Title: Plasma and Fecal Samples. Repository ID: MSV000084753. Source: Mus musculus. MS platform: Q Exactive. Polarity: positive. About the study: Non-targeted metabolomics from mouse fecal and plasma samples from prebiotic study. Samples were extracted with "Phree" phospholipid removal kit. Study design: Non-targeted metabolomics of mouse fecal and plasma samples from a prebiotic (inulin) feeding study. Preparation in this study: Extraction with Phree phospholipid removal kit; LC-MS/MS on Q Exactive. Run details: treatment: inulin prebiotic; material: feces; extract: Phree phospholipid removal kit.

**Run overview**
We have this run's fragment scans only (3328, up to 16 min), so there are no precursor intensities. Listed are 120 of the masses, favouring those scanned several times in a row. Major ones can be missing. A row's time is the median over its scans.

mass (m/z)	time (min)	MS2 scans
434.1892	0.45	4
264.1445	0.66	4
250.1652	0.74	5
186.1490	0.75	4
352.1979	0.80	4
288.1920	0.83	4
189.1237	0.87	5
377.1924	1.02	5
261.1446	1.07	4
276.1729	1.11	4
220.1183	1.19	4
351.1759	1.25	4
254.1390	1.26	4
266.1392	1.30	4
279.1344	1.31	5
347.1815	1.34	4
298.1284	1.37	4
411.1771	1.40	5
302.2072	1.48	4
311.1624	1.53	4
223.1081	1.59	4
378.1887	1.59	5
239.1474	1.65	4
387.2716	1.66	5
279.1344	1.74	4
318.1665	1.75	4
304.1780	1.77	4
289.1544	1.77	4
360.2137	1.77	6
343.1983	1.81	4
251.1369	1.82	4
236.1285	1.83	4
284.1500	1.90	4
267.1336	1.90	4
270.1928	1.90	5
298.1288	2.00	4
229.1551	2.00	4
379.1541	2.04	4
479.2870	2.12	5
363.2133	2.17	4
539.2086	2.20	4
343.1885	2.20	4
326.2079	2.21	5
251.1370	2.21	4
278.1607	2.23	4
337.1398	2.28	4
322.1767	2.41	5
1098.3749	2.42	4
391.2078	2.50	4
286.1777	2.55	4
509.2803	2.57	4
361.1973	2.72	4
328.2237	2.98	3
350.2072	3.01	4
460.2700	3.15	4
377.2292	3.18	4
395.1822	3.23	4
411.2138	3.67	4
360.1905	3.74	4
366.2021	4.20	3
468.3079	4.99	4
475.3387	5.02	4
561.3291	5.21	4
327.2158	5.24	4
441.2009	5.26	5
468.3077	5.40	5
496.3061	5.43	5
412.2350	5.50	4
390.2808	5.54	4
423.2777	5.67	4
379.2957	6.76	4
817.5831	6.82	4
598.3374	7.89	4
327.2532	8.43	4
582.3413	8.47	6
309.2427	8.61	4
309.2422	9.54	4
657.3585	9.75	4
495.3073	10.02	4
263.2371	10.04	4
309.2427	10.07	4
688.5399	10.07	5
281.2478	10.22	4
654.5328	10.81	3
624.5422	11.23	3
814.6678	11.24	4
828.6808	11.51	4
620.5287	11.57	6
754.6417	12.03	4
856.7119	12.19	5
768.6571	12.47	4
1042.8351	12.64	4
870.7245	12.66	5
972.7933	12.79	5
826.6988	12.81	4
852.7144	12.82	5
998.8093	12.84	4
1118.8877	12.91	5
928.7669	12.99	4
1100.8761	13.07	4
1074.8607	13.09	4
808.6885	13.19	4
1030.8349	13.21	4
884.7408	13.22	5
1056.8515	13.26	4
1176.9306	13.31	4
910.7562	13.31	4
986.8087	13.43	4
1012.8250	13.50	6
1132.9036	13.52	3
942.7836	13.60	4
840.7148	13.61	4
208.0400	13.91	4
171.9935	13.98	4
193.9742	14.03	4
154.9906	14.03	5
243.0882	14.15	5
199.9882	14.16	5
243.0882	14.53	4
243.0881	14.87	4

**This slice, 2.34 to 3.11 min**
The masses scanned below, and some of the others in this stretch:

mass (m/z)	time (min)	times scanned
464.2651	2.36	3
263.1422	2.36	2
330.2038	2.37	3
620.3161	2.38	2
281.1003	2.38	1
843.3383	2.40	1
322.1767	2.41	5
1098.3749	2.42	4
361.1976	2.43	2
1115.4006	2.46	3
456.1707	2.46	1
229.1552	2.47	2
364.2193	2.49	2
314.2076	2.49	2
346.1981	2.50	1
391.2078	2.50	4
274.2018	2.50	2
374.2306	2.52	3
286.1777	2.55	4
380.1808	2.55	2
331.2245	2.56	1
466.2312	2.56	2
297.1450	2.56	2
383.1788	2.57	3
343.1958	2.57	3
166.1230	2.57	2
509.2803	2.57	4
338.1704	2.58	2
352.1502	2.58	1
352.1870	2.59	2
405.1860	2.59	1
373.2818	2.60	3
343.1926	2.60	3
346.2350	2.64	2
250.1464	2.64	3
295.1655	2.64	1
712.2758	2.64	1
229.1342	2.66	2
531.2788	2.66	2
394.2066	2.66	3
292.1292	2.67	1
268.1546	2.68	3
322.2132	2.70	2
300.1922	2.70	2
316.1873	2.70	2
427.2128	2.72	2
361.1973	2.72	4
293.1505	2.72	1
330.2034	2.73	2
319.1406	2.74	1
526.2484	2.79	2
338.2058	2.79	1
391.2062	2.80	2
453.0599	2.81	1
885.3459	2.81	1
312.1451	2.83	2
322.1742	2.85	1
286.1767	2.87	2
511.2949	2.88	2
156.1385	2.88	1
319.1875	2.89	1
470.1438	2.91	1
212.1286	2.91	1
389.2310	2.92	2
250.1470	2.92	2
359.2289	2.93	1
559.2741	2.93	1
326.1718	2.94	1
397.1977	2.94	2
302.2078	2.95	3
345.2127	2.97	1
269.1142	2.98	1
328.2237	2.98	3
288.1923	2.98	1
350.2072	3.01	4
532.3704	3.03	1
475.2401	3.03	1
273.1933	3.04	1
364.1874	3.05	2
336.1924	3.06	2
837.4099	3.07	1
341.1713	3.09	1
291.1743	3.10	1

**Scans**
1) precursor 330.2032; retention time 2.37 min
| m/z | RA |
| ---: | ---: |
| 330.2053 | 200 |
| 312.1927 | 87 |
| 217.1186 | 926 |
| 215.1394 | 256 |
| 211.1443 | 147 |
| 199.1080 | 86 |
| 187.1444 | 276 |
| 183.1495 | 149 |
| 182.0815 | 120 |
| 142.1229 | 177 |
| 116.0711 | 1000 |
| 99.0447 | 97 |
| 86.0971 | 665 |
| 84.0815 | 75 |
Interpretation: Ion C15H28N3O5+, likely [M+H]+ of C15H27N3O5; structure open.
Peak assignments: 330.2053 = C15H28N3O5+ precursor | 312.1927 = C15H26N3O4+ (loss of H2O) | 217.1186 = C9H17N2O4+ | 215.1394 = C10H19N2O3+ | 211.1443 = C11H19N2O2+ | 199.1080 = C9H15N2O3+ | 187.1444 = C9H19N2O2+ | 183.1495 = C10H19N2O+ | 182.0815 = C9H12NO3+ | 142.1229 = C8H16NO+ | 116.0711 = C5H10NO2+ | 99.0447 = C5H7O2+ | 86.0971 = C5H12N+ | 84.0815 = C5H10N+

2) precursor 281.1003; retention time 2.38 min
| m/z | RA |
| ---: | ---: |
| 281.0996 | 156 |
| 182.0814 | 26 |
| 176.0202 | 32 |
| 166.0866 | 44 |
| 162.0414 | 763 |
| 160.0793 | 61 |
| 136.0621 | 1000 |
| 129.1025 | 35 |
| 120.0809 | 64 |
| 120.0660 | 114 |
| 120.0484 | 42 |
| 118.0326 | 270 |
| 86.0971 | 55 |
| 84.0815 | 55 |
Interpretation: Ion C10H13N6O4+, likely [M+H]+ of C10H12N6O4; structure open.
Possible structures for C10H12N6O4 [M+H]+ (probability): 3-hydroxy-2-(7H-purin-6-ylcarbamoylamino)butanoic acid, CC(O)C(NC(=O)Nc1ncnc2nc[nH]c12)C(=O)O: 0.47 | other: 0.53
Peak assignments: 281.0996 = C10H13N6O4+ precursor | 162.0414 = C6H4N5O+ | 136.0621 = C5H6N5+ | 120.0660 = C4H10NO3+ | 84.0815 = C5H10N+

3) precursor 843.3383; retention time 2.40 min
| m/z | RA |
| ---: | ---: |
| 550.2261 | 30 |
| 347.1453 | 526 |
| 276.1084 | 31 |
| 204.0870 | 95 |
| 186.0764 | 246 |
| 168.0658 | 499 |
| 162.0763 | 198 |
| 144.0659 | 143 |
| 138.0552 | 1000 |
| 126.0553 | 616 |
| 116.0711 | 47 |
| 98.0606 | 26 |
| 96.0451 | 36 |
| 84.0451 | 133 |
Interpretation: Low-mass fragments fit 144.0659 C6H10NO3+, 138.0552 C7H8NO2+, 126.0553 C6H8NO2+, 84.0451 C4H6NO+.

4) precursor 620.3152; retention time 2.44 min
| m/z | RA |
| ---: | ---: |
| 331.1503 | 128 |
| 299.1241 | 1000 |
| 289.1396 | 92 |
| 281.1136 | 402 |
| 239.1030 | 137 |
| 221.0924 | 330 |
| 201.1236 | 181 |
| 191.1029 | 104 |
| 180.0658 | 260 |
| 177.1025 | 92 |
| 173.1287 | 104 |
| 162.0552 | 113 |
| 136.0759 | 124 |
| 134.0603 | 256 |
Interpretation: Low-mass fragments fit 136.0759 C8H10NO+.

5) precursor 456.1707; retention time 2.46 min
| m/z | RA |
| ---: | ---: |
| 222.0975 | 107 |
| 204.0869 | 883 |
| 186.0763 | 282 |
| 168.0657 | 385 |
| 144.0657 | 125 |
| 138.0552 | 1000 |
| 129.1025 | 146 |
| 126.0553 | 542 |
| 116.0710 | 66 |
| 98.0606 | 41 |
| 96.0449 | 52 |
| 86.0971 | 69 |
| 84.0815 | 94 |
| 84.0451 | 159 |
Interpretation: Ion C17H30NO13+, likely [M+H]+ of C17H29NO13; structure open.
Peak assignments: 222.0975 = C8H16NO6+ | 204.0869 = C8H14NO5+ | 186.0763 = C8H12NO4+ | 168.0657 = C8H10NO3+ | 144.0657 = C6H10NO3+ | 138.0552 = C7H8NO2+ | 126.0553 = C6H8NO2+ | 116.0710 = C5H10NO2+ | 98.0606 = C5H8NO+ | 96.0449 = C5H6NO+ | 86.0971 = C5H12N+ | 84.0815 = C5H10N+ | 84.0451 = C4H6NO+

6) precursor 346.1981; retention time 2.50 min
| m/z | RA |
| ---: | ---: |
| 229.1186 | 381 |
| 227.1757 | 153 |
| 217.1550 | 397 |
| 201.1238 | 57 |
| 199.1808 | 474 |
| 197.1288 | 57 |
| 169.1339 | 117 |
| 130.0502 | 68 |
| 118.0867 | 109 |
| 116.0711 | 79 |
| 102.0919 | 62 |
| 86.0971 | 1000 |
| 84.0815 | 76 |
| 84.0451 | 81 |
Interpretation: Ion C15H28N3O6+, likely [M+H]+ of C15H27N3O6; structure open.
Peak assignments: 229.1186 = C10H17N2O4+ | 227.1757 = C12H23N2O2+ | 217.1550 = C10H21N2O3+ | 201.1238 = C9H17N2O3+ | 199.1808 = C11H23N2O+ | 197.1288 = C10H17N2O2+ | 169.1339 = C9H17N2O+ | 130.0502 = C5H8NO3+ | 118.0867 = C5H12NO2+ | 116.0711 = C5H10NO2+ | 102.0919 = C5H12NO+ | 86.0971 = C5H12N+ | 84.0815 = C5H10N+ | 84.0451 = C4H6NO+

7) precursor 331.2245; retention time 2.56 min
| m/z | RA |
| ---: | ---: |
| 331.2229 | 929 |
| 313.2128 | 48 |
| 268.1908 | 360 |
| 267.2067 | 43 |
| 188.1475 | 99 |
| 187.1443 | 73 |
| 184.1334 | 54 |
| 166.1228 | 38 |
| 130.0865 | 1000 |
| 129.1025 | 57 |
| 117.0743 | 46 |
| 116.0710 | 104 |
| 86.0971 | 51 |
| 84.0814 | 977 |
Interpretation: Ion C16H31N2O5+, likely [M+H]+ of C16H30N2O5; structure open.
Possible structures for C16H30N2O5 [M+H]+ (probability): NC(CCCCNC(=O)CCCCCCCCC(=O)O)C(=O)O (in silico): 0.12 | NCCCCC(NC(=O)CCCCCCCCC(=O)O)C(=O)O (in silico): 0.07 | other: 0.81
Peak assignments: 331.2229 = C16H31N2O5+ precursor | 313.2128 = C16H29N2O4+ (loss of H2O) | 268.1908 = C15H26NO3+ (loss of CH5NO2) | 267.2067 = C15H27N2O2+ (loss of CH2O2 + H2O) | 187.1443 = C9H19N2O2+ | 184.1334 = C10H18NO2+ | 130.0865 = C6H12NO2+ | 129.1025 = C6H13N2O+ | 116.0710 = C5H10NO2+ | 86.0971 = C5H12N+ | 84.0814 = C5H10N+

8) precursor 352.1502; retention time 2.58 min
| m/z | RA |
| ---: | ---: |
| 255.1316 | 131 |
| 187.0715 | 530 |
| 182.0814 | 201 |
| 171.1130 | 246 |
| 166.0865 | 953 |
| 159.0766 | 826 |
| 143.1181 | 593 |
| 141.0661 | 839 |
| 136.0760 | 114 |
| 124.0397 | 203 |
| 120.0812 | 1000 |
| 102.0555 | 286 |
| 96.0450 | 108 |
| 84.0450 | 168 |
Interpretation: Level 3: related to the [M+H]+ ion of Glu-Val-Phe, CC(C)C(NC(=O)C(N)CCC(=O)O)C(=O)NC(Cc1ccccc1)C(=O)O, with -C3H6 (-42.0470 Da). So [M+H]+ of C16H21N3O6. The formula is firmer than the structure.
Peak assignments: 187.0715 = C7H11N2O4+ | 166.0865 = C9H12NO2+ | 159.0766 = C6H11N2O3+ | 141.0661 = C6H9N2O2+ | 124.0397 = C6H6NO2+ | 120.0812 = C8H10N+ | 102.0555 = C4H8NO2+ | 96.0450 = C5H6NO+ | 84.0450 = C4H6NO+

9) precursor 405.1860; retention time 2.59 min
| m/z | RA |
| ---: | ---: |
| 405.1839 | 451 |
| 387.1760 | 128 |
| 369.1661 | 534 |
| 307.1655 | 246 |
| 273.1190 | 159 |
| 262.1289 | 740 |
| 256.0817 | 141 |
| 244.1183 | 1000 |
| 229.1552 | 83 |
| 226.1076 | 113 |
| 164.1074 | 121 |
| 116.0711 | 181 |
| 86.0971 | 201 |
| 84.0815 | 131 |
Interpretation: Ion C17H29N2O9+, likely [M+H]+ of C17H28N2O9; structure open. Class: Carboxylic acids and derivatives.
Peak assignments: 405.1839 = C17H29N2O9+ precursor | 387.1760 = C17H27N2O8+ (loss of H2O) | 369.1661 = C17H25N2O7+ (loss of 2 H2O) | 307.1655 = C16H23N2O4+ | 273.1190 = C9H21O9+ | 262.1289 = C11H20NO6+ | 256.0817 = C11H14NO6+ | 244.1183 = C11H18NO5+ | 229.1552 = C11H21N2O3+ | 226.1076 = C11H16NO4+ | 164.1074 = C10H14NO+ | 116.0711 = C5H10NO2+ | 86.0971 = C5H12N+ | 84.0815 = C5H10N+

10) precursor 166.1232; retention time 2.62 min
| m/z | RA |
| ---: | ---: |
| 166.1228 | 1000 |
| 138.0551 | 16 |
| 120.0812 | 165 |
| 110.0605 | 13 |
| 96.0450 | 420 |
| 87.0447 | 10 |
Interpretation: The ion is C10H16NO+.
Peak assignments: 166.1228 = C10H16NO+ precursor | 120.0812 = C8H10N+ (loss of C2H6O) | 96.0450 = C5H6NO+ (loss of C5H10)

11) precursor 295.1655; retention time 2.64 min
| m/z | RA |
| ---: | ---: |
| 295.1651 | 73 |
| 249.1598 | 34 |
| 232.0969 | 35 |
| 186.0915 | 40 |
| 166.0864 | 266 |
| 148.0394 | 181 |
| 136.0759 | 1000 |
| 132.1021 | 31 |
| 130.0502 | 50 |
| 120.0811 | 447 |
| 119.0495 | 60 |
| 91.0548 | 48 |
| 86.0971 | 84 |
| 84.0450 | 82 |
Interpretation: [M+H]+ of C15H22N2O4. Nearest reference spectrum H-Tyr-Leu-OH, CC(C)CC(NC(=O)C(N)Cc1ccc(O)cc1)C(=O)O; the fit is partial, so an isomer is as likely.
Peak assignments: 295.1651 = C15H23N2O4+ precursor | 249.1598 = C14H21N2O2+ (loss of CH2O2) | 166.0864 = C9H12NO2+ | 136.0759 = C8H10NO+ | 132.1021 = C6H14NO2+ | 120.0811 = C8H10N+ | 119.0495 = C8H7O+ | 91.0548 = C7H7+ | 86.0971 = C5H12N+ | 84.0450 = C4H6NO+

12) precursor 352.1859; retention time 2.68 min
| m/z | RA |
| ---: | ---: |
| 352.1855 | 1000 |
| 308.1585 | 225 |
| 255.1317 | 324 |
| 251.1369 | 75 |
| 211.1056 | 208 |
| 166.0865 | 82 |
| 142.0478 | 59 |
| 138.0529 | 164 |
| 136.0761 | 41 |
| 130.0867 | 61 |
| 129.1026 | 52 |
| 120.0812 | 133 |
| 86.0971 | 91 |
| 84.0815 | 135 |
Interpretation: Ion C15H27N3NaO5+, likely [M+Na]+ of C15H27N3O5; structure open.
Peak assignments: 352.1855 = C15H27N3NaO5+ precursor | 308.1585 = C13H23N3NaO4+ (loss of C2H4O) | 255.1317 = C10H20N2NaO4+ (loss of C5H7NO) | 251.1369 = C11H20N2NaO3+ | 211.1056 = C8H16N2NaO3+ | 166.0865 = C9H12NO2+ | 142.0478 = C4H9NNaO3+ | 138.0529 = C5H9NNaO2+ | 136.0761 = C8H10NO+ | 130.0867 = C6H12NO2+ | 129.1026 = C6H13N2O+ | 120.0812 = C8H10N+ | 86.0971 = C5H12N+ | 84.0815 = C5H10N+

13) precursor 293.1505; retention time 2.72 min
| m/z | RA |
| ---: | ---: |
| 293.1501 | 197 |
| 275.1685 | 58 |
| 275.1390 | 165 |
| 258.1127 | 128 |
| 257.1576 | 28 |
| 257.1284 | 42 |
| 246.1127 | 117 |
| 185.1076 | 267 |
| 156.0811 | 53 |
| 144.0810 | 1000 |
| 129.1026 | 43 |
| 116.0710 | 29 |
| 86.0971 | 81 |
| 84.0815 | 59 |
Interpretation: Ion formula probably C15H21N2O4+.
Peak assignments: 293.1501 = C15H21N2O4+ precursor | 275.1390 = C15H19N2O3+ (loss of H2O) | 258.1127 = C15H16NO3+ (loss of H2O + NH3) | 257.1284 = C15H17N2O2+ (loss of 2 H2O) | 246.1127 = C14H16NO3+ (loss of CH5NO) | 185.1076 = C12H13N2+ | 156.0811 = C11H10N+ | 144.0810 = C10H10N+ | 129.1026 = C6H13N2O+ | 86.0971 = C5H12N+ | 84.0815 = C5H10N+

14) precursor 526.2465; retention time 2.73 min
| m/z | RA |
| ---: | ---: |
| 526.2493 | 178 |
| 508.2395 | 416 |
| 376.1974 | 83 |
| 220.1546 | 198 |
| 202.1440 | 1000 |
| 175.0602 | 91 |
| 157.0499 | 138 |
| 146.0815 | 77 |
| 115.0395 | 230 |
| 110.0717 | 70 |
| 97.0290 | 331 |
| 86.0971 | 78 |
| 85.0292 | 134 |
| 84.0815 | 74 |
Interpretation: Low-mass fragments fit 146.0815 C6H12NO3+, 115.0395 C5H7O3+, 110.0717 C5H8N3+, 97.0290 C5H5O2+, 86.0971 C5H12N+, 85.0292 C4H5O2+, 84.0815 C5H10N+.

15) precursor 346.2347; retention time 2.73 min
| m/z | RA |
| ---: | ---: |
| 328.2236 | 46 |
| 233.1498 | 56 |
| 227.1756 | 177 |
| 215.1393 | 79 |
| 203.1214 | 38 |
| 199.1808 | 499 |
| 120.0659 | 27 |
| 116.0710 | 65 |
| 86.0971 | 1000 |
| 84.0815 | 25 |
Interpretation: Ion C16H32N3O5+, likely [M+H]+ of C16H31N3O5; structure open.
Peak assignments: 328.2236 = C16H30N3O4+ (loss of H2O) | 233.1498 = C10H21N2O4+ | 227.1756 = C12H23N2O2+ | 215.1393 = C10H19N2O3+ | 199.1808 = C11H23N2O+ | 116.0710 = C5H10NO2+ | 86.0971 = C5H12N+

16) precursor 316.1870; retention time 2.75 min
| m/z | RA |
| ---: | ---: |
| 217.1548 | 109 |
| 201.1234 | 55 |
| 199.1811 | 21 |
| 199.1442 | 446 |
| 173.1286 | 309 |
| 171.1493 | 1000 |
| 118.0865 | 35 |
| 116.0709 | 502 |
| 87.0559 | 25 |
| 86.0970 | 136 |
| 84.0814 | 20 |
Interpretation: Ion C14H26N3O5+, likely [M+H]+ of C14H25N3O5; structure open. Class: Carboxylic acids and derivatives.
Peak assignments: 217.1548 = C10H21N2O3+ (loss of C4H5NO2) | 201.1234 = C9H17N2O3+ | 199.1442 = C10H19N2O2+ | 173.1286 = C8H17N2O2+ | 171.1493 = C9H19N2O+ | 116.0709 = C5H10NO2+ | 86.0970 = C5H12N+

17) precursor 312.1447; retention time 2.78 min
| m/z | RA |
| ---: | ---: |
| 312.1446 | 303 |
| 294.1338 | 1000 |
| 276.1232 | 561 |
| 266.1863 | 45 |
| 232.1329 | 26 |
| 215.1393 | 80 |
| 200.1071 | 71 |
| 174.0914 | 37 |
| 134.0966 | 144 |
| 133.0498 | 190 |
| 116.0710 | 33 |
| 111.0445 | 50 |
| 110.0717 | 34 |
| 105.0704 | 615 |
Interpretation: Ion C15H22NO6+, likely [M+H]+ of C15H21NO6; structure open.
Peak assignments: 312.1446 = C15H22NO6+ precursor | 294.1338 = C15H20NO5+ (loss of H2O) | 276.1232 = C15H18NO4+ (loss of 2 H2O) | 200.1071 = C13H14NO+ | 134.0966 = C9H12N+ | 133.0498 = C5H9O4+ | 111.0445 = C6H7O2+ | 105.0704 = C8H9+

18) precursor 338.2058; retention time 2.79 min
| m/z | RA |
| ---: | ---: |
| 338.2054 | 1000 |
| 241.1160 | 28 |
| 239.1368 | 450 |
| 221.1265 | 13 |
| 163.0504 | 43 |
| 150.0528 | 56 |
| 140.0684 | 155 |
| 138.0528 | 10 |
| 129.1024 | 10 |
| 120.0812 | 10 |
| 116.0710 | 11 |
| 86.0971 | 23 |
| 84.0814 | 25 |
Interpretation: Ion C15H29N3NaO4+, likely [M+Na]+ of C15H29N3O4; structure open.
Possible structures for C15H29N3O4 [M+Na]+ (probability): CC(C)C(N)C(=O)NC(C(=O)NC(C(=O)O)C(C)C)C(C)C: 0.39 | 2-[2-(2-aminopentanoylamino)pentanoylamino]pentanoic acid, CCCC(N)C(=O)NC(CCC)C(=O)NC(CCC)C(=O)O: 0.12 | other: 0.49
Peak assignments: 338.2054 = C15H29N3NaO4+ precursor | 241.1160 = C9H18N2NaO4+ (loss of C6H11N) | 239.1368 = C10H20N2NaO3+ (loss of C5H9NO) | 163.0504 = C8H7N2O2+ | 150.0528 = C6H9NNaO2+ | 140.0684 = C5H11NNaO2+ | 86.0971 = C5H12N+ | 84.0814 = C5H10N+

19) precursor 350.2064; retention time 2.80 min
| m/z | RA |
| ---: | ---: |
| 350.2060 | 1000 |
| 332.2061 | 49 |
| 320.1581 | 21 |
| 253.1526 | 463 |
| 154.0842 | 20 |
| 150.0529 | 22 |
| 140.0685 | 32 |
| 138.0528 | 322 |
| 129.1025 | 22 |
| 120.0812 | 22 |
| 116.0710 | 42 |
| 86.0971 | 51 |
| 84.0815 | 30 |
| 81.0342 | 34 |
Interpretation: Ion C16H29N3NaO4+, likely [M+Na]+ of C16H29N3O4; structure open.
Possible structures for C16H29N3O4 [M+Na]+ (probability): Ile-Val-Pro, CCC(C)C(N)C(=O)NC(C(=O)N1CCCC1C(=O)O)C(C)C: 0.08 | Leu-Val-Pro, CC(C)CC(N)C(=O)NC(C(=O)N1CCCC1C(=O)O)C(C)C: 0.03 | other: 0.89
Peak assignments: 350.2060 = C16H29N3NaO4+ precursor | 320.1581 = C14H23N3NaO4+ (loss of C2H6) | 253.1526 = C11H22N2NaO3+ (loss of C5H7NO) | 154.0842 = C6H13NNaO2+ | 150.0529 = C6H9NNaO2+ | 140.0685 = C5H11NNaO2+ | 138.0528 = C5H9NNaO2+ | 129.1025 = C6H13N2O+ | 120.0812 = C8H10N+ | 116.0710 = C5H10NO2+ | 86.0971 = C5H12N+ | 84.0815 = C5H10N+ | 81.0342 = C5H5O+

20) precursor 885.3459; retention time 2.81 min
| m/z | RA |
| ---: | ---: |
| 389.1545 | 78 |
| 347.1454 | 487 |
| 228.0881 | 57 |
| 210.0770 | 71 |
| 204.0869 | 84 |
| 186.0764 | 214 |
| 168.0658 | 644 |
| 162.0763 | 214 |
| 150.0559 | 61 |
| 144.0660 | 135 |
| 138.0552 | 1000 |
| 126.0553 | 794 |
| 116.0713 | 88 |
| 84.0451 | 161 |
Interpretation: Low-mass fragments fit 168.0658 C8H10NO3+, 144.0660 C6H10NO3+, 138.0552 C7H8NO2+, 126.0553 C6H8NO2+, 116.0713 C5H10NO2+, 84.0451 C4H6NO+. Often a marker: 84.0451 (glutamate or glutamine fragment); isomers are possible.

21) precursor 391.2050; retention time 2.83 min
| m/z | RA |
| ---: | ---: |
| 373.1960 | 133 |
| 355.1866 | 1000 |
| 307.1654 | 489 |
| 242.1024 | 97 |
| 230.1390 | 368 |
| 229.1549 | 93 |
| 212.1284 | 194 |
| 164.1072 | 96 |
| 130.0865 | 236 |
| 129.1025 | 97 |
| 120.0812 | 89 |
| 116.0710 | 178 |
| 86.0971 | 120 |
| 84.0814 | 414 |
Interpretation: Precursor loses H2O to 373.1960. Low-mass fragments fit 130.0865 C6H12NO2+, 129.1025 C6H13N2O+, 120.0812 C8H10N+, 116.0710 C5H10NO2+, 86.0971 C5H12N+, 84.0814 C5H10N+. Often a marker: 84.0814 (lysine or pipecolate immonium); isomers are possible.

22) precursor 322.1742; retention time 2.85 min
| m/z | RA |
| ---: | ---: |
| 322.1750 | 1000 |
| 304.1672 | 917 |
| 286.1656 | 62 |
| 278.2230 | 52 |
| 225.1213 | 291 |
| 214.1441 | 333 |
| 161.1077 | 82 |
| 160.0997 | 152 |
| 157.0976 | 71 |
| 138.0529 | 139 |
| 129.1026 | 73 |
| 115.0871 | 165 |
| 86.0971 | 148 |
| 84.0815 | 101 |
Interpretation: The ion is C16H24N3O4+.
Peak assignments: 322.1750 = C16H24N3O4+ precursor | 304.1672 = C16H22N3O3+ (loss of H2O) | 214.1441 = C11H20NO3+ | 161.1077 = C10H13N2+ | 160.0997 = C10H12N2+• | 157.0976 = C7H13N2O2+ | 129.1026 = C6H13N2O+ | 115.0871 = C5H11N2O+ | 86.0971 = C5H12N+ | 84.0815 = C5H10N+

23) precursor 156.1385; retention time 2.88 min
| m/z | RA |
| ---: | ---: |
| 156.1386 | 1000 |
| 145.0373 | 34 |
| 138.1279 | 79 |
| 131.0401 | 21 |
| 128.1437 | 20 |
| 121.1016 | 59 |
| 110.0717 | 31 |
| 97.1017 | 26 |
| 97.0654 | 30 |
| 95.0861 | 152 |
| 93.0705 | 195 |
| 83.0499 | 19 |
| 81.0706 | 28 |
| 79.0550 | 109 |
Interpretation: The ion is C9H18NO+.
Peak assignments: 156.1386 = C9H18NO+ precursor | 138.1279 = C9H16N+ (loss of H2O) | 128.1437 = C8H18N+ (loss of CO) | 121.1016 = C9H13+ (loss of H2O + NH3) | 97.1017 = C7H13+ (loss of C2H5NO) | 97.0654 = C6H9O+ (loss of C3H9N) | 95.0861 = C7H11+ (loss of C2H7NO) | 93.0705 = C7H9+ | 83.0499 = C5H7O+ (loss of C4H11N) | 81.0706 = C6H9+ (loss of C3H9NO) | 79.0550 = C6H7+

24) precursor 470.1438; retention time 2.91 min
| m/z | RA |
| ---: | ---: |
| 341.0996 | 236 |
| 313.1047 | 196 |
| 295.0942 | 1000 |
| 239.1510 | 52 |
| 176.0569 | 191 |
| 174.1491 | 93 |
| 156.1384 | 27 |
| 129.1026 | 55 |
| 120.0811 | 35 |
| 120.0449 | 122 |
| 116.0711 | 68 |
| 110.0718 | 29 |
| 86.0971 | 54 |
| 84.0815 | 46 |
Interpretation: Ion C20H20N7O7+, likely [M+H]+ of C20H19N7O7; structure open.
Possible structures for C20H19N7O7 [M+H]+ (probability): N=c1nc(O)c2nc(CN(C=O)c3ccc(C(=O)NC(CCC(=O)O)C(=O)O)cc3)cnc2[nH]1: 0.45 | other: 0.55
Peak assignments: 341.0996 = C15H13N6O4+ | 176.0569 = C7H6N5O+ | 129.1026 = C6H13N2O+ | 120.0449 = C7H6NO+ | 116.0711 = C5H10NO2+ | 86.0971 = C5H12N+ | 84.0815 = C5H10N+

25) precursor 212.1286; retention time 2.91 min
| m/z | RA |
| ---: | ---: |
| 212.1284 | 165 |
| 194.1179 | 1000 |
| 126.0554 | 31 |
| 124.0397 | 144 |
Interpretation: Ion C11H18NO3+, likely [M+H]+ of C11H17NO3; structure open.
Possible structures for C11H17NO3 [M+H]+ (probability): isoproterenol, CC(C)NCC(O)c1ccc(O)c(O)c1: 0.16 | other: 0.84
Peak assignments: 212.1284 = C11H18NO3+ precursor | 194.1179 = C11H16NO2+ (loss of H2O) | 124.0397 = C6H6NO2+ (loss of C5H12O)

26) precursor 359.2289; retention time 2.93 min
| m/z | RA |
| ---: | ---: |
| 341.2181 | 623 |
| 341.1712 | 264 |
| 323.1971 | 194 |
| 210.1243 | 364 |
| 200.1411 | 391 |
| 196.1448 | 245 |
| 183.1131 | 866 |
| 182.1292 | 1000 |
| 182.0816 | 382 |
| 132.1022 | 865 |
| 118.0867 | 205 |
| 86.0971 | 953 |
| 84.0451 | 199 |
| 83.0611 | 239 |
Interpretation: Ion C16H31N4O5+, likely [M+H]+ of C16H30N4O5; structure open.
Peak assignments: 341.2181 = C16H29N4O4+ (loss of H2O) | 210.1243 = C10H16N3O2+ | 196.1448 = C10H18N3O+ | 183.1131 = C9H15N2O2+ | 182.1292 = C9H16N3O+ | 182.0816 = C9H12NO3+ | 132.1022 = C6H14NO2+ | 118.0867 = C5H12NO2+ | 86.0971 = C5H12N+ | 84.0451 = C4H6NO+ | 83.0611 = C4H7N2+

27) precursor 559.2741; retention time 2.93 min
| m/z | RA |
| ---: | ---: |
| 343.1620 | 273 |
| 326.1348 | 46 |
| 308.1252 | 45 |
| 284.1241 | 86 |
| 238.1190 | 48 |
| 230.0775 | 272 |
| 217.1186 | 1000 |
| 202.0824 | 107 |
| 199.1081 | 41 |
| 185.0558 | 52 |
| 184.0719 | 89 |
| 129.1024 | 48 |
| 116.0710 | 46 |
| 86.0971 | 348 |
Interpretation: Ion C23H39N6O10+, likely [M+H]+ of C23H38N6O10; structure open.
Peak assignments: 326.1348 = C14H20N3O6+ | 308.1252 = C14H18N3O5+ | 284.1241 = C12H18N3O5+ | 238.1190 = C11H16N3O3+ | 230.0775 = C8H12N3O5+ | 217.1186 = C9H17N2O4+ | 202.0824 = C7H12N3O4+ | 199.1081 = C9H15N2O3+ | 185.0558 = C7H9N2O4+ | 184.0719 = C7H10N3O3+ | 129.1024 = C6H13N2O+ | 116.0710 = C5H10NO2+ | 86.0971 = C5H12N+

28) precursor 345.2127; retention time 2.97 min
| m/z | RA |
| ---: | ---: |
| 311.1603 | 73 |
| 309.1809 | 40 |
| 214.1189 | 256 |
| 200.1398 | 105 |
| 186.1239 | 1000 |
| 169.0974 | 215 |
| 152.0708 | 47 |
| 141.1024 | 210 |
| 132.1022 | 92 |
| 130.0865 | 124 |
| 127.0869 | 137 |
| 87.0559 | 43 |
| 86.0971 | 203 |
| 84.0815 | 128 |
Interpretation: Ion C15H29N4O5+, likely [M+H]+ of C15H28N4O5; structure open.
Peak assignments: 214.1189 = C9H16N3O3+ | 200.1398 = C9H18N3O2+ | 186.1239 = C8H16N3O2+ | 169.0974 = C8H13N2O2+ | 152.0708 = C8H10NO2+ | 141.1024 = C7H13N2O+ | 132.1022 = C6H14NO2+ | 130.0865 = C6H12NO2+ | 127.0869 = C6H11N2O+ | 87.0559 = C3H7N2O+ | 86.0971 = C5H12N+ | 84.0815 = C5H10N+

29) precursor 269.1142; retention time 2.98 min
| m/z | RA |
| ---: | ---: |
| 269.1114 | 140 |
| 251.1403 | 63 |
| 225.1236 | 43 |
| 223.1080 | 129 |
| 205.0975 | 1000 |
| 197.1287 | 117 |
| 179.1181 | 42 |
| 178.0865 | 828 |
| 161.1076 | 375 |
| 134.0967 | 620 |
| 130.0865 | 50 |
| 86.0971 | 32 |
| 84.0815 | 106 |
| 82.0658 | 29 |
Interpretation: Ion C12H17N2O5+, likely [M+H]+ of C12H16N2O5; structure open.
Possible structures for C12H16N2O5 [M+H]+ (probability): NC(CCCCn1c(C=O)ccc1C(=O)O)C(=O)O (in silico): 0.18 | other: 0.82
Peak assignments: 269.1114 = C12H17N2O5+ precursor | 225.1236 = C11H17N2O3+ (loss of CO2) | 223.1080 = C11H15N2O3+ (loss of CH2O2) | 205.0975 = C11H13N2O2+ (loss of CH2O2 + H2O) | 197.1287 = C10H17N2O2+ (loss of C2O3) | 179.1181 = C10H15N2O+ (loss of C2H2O4) | 178.0865 = C10H12NO2+ (loss of C2H5NO3) | 161.1076 = C10H13N2+ | 134.0967 = C9H12N+ | 130.0865 = C6H12NO2+ | 84.0815 = C5H10N+

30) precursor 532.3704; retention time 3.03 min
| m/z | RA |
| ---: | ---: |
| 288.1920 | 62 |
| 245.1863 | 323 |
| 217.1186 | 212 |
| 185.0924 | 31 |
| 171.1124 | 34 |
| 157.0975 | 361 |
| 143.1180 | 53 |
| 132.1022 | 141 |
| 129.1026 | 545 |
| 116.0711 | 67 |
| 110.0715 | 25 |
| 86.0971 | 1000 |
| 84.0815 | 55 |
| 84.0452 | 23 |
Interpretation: Low-mass fragments fit 157.0975 C7H13N2O2+, 132.1022 C6H14NO2+, 129.1026 C6H13N2O+, 116.0711 C5H10NO2+, 86.0971 C5H12N+, 84.0815 C5H10N+. Often a marker: 86.0971 (leucine or isoleucine immonium); isomers are possible.

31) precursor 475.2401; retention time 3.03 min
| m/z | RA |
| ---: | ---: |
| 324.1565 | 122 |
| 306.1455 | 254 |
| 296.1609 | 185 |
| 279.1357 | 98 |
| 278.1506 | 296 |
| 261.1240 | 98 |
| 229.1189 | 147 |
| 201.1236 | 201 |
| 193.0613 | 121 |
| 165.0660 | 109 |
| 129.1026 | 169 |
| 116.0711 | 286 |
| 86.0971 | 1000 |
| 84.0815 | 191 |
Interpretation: Ion formula probably C20H35N4O9+. This spectrum alone may not be enough to confirm it.
Peak assignments: 324.1565 = C15H22N3O5+ | 306.1455 = C17H22O5+• | 296.1609 = C14H22N3O4+ | 279.1357 = C14H19N2O4+ | 278.1506 = C14H20N3O3+ | 261.1240 = C14H17N2O3+ | 229.1189 = C10H17N2O4+ | 201.1236 = C9H17N2O3+ | 193.0613 = C9H9N2O3+ | 165.0660 = C8H9N2O2+ | 129.1026 = C6H13N2O+ | 116.0711 = C5H10NO2+ | 86.0971 = C5H12N+ | 84.0815 = C5H10N+

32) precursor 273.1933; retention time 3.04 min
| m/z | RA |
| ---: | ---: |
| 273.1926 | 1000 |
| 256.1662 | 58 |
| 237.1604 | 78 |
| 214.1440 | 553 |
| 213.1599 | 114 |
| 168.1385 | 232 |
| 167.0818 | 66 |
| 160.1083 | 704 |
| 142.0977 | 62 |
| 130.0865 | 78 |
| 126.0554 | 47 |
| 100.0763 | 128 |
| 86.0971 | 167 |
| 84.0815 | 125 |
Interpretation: Ion C12H25N4O3+, likely [M+H]+ of C12H24N4O3; structure open. Class: Carboxylic acids and derivatives.
Possible structures for C12H24N4O3 [M+H]+ (probability): CCC(C)C(NC(=O)CCCCNC(=N)N)C(=O)O (in silico): 0.18 | CC(C)CC(NC(=O)CCCCNC(=N)N)C(=O)O (in silico): 0.04 | other: 0.78
Peak assignments: 273.1926 = C12H25N4O3+ precursor | 256.1662 = C12H22N3O3+ (loss of NH3) | 214.1440 = C11H20NO3+ (loss of CH5N3) | 213.1599 = C11H21N2O2+ (loss of CH4N2O) | 168.1385 = C10H18NO+ | 160.1083 = C6H14N3O2+ | 142.0977 = C6H12N3O+ | 130.0865 = C6H12NO2+ | 126.0554 = C6H8NO2+ | 100.0763 = C5H10NO+ | 86.0971 = C5H12N+ | 84.0815 = C5H10N+

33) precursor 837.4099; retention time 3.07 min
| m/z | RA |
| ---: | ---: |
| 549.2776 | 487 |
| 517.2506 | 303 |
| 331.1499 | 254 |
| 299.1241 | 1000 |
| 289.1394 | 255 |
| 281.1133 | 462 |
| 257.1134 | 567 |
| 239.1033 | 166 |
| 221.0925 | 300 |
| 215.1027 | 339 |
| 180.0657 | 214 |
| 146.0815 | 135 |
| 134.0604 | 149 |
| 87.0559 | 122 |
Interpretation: Low-mass fragments fit 146.0815 C6H12NO3+, 87.0559 C3H7N2O+.

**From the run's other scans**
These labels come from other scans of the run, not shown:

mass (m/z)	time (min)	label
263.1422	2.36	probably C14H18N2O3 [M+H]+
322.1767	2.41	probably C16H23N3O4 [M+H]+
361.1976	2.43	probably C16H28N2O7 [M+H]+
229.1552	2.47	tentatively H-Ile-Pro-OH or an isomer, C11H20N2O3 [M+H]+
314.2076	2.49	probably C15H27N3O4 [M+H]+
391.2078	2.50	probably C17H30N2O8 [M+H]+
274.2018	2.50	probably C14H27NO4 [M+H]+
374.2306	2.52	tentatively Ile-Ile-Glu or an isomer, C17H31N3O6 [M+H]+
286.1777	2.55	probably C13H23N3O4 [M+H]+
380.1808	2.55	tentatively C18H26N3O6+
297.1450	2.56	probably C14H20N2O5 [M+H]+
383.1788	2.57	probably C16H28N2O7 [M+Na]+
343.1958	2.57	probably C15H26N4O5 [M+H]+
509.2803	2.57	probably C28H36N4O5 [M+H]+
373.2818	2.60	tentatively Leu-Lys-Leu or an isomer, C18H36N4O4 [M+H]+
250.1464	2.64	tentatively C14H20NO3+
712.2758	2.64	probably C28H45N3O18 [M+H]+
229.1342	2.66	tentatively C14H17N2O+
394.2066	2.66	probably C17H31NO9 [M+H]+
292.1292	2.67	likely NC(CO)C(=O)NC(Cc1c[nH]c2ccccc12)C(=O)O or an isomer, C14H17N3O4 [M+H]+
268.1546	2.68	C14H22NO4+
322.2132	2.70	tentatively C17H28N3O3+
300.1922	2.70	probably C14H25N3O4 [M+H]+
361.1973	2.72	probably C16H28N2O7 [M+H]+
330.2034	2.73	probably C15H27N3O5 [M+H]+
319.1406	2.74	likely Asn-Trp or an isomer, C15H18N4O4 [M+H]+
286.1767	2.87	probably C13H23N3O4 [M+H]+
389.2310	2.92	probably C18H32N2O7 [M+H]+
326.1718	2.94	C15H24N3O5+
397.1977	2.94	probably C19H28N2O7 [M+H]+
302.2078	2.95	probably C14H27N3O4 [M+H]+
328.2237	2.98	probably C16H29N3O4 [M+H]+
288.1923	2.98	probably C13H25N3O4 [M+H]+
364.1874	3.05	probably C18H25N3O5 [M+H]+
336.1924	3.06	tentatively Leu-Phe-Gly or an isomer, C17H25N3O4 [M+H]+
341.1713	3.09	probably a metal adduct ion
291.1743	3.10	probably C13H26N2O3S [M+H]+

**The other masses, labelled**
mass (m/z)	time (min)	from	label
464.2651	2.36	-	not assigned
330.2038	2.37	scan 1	probably C15H27N3O5 [M+H]+
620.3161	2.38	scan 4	not assigned
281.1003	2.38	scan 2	probably C10H12N6O4 [M+H]+
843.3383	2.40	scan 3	not assigned
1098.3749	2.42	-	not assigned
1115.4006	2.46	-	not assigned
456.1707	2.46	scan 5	probably C17H29NO13 [M+H]+
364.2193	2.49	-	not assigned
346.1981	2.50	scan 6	probably C15H27N3O6 [M+H]+
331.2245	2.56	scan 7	probably C16H30N2O5 [M+H]+
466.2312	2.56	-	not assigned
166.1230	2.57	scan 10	C10H16NO+
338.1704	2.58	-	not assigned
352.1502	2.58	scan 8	probably C16H21N3O6 [M+H]+
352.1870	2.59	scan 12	probably C15H27N3O5 [M+Na]+
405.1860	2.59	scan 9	probably C17H28N2O9 [M+H]+
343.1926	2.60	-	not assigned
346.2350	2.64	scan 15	probably C16H31N3O5 [M+H]+
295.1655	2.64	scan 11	tentatively H-Tyr-Leu-OH or an isomer, C15H22N2O4 [M+H]+
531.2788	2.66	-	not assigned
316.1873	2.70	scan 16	probably C14H25N3O5 [M+H]+
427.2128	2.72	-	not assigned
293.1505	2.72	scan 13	tentatively C15H21N2O4+
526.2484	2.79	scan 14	not assigned
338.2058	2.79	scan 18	probably C15H29N3O4 [M+Na]+
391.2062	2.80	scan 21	not assigned
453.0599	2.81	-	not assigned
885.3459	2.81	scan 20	not assigned
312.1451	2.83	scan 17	probably C15H21NO6 [M+H]+
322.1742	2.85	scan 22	C16H24N3O4+
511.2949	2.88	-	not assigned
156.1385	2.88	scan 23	C9H18NO+
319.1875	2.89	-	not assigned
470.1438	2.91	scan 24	probably C20H19N7O7 [M+H]+
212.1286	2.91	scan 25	probably C11H17NO3 [M+H]+
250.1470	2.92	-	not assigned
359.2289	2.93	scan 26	probably C16H30N4O5 [M+H]+
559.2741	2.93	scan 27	probably C23H38N6O10 [M+H]+
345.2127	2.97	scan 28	probably C15H28N4O5 [M+H]+
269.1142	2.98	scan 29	probably C12H16N2O5 [M+H]+
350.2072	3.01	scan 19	probably C16H29N3O4 [M+Na]+
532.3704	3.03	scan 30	not assigned
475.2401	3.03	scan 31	tentatively C20H35N4O9+
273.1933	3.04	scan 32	probably C12H24N4O3 [M+H]+
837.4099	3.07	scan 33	not assigned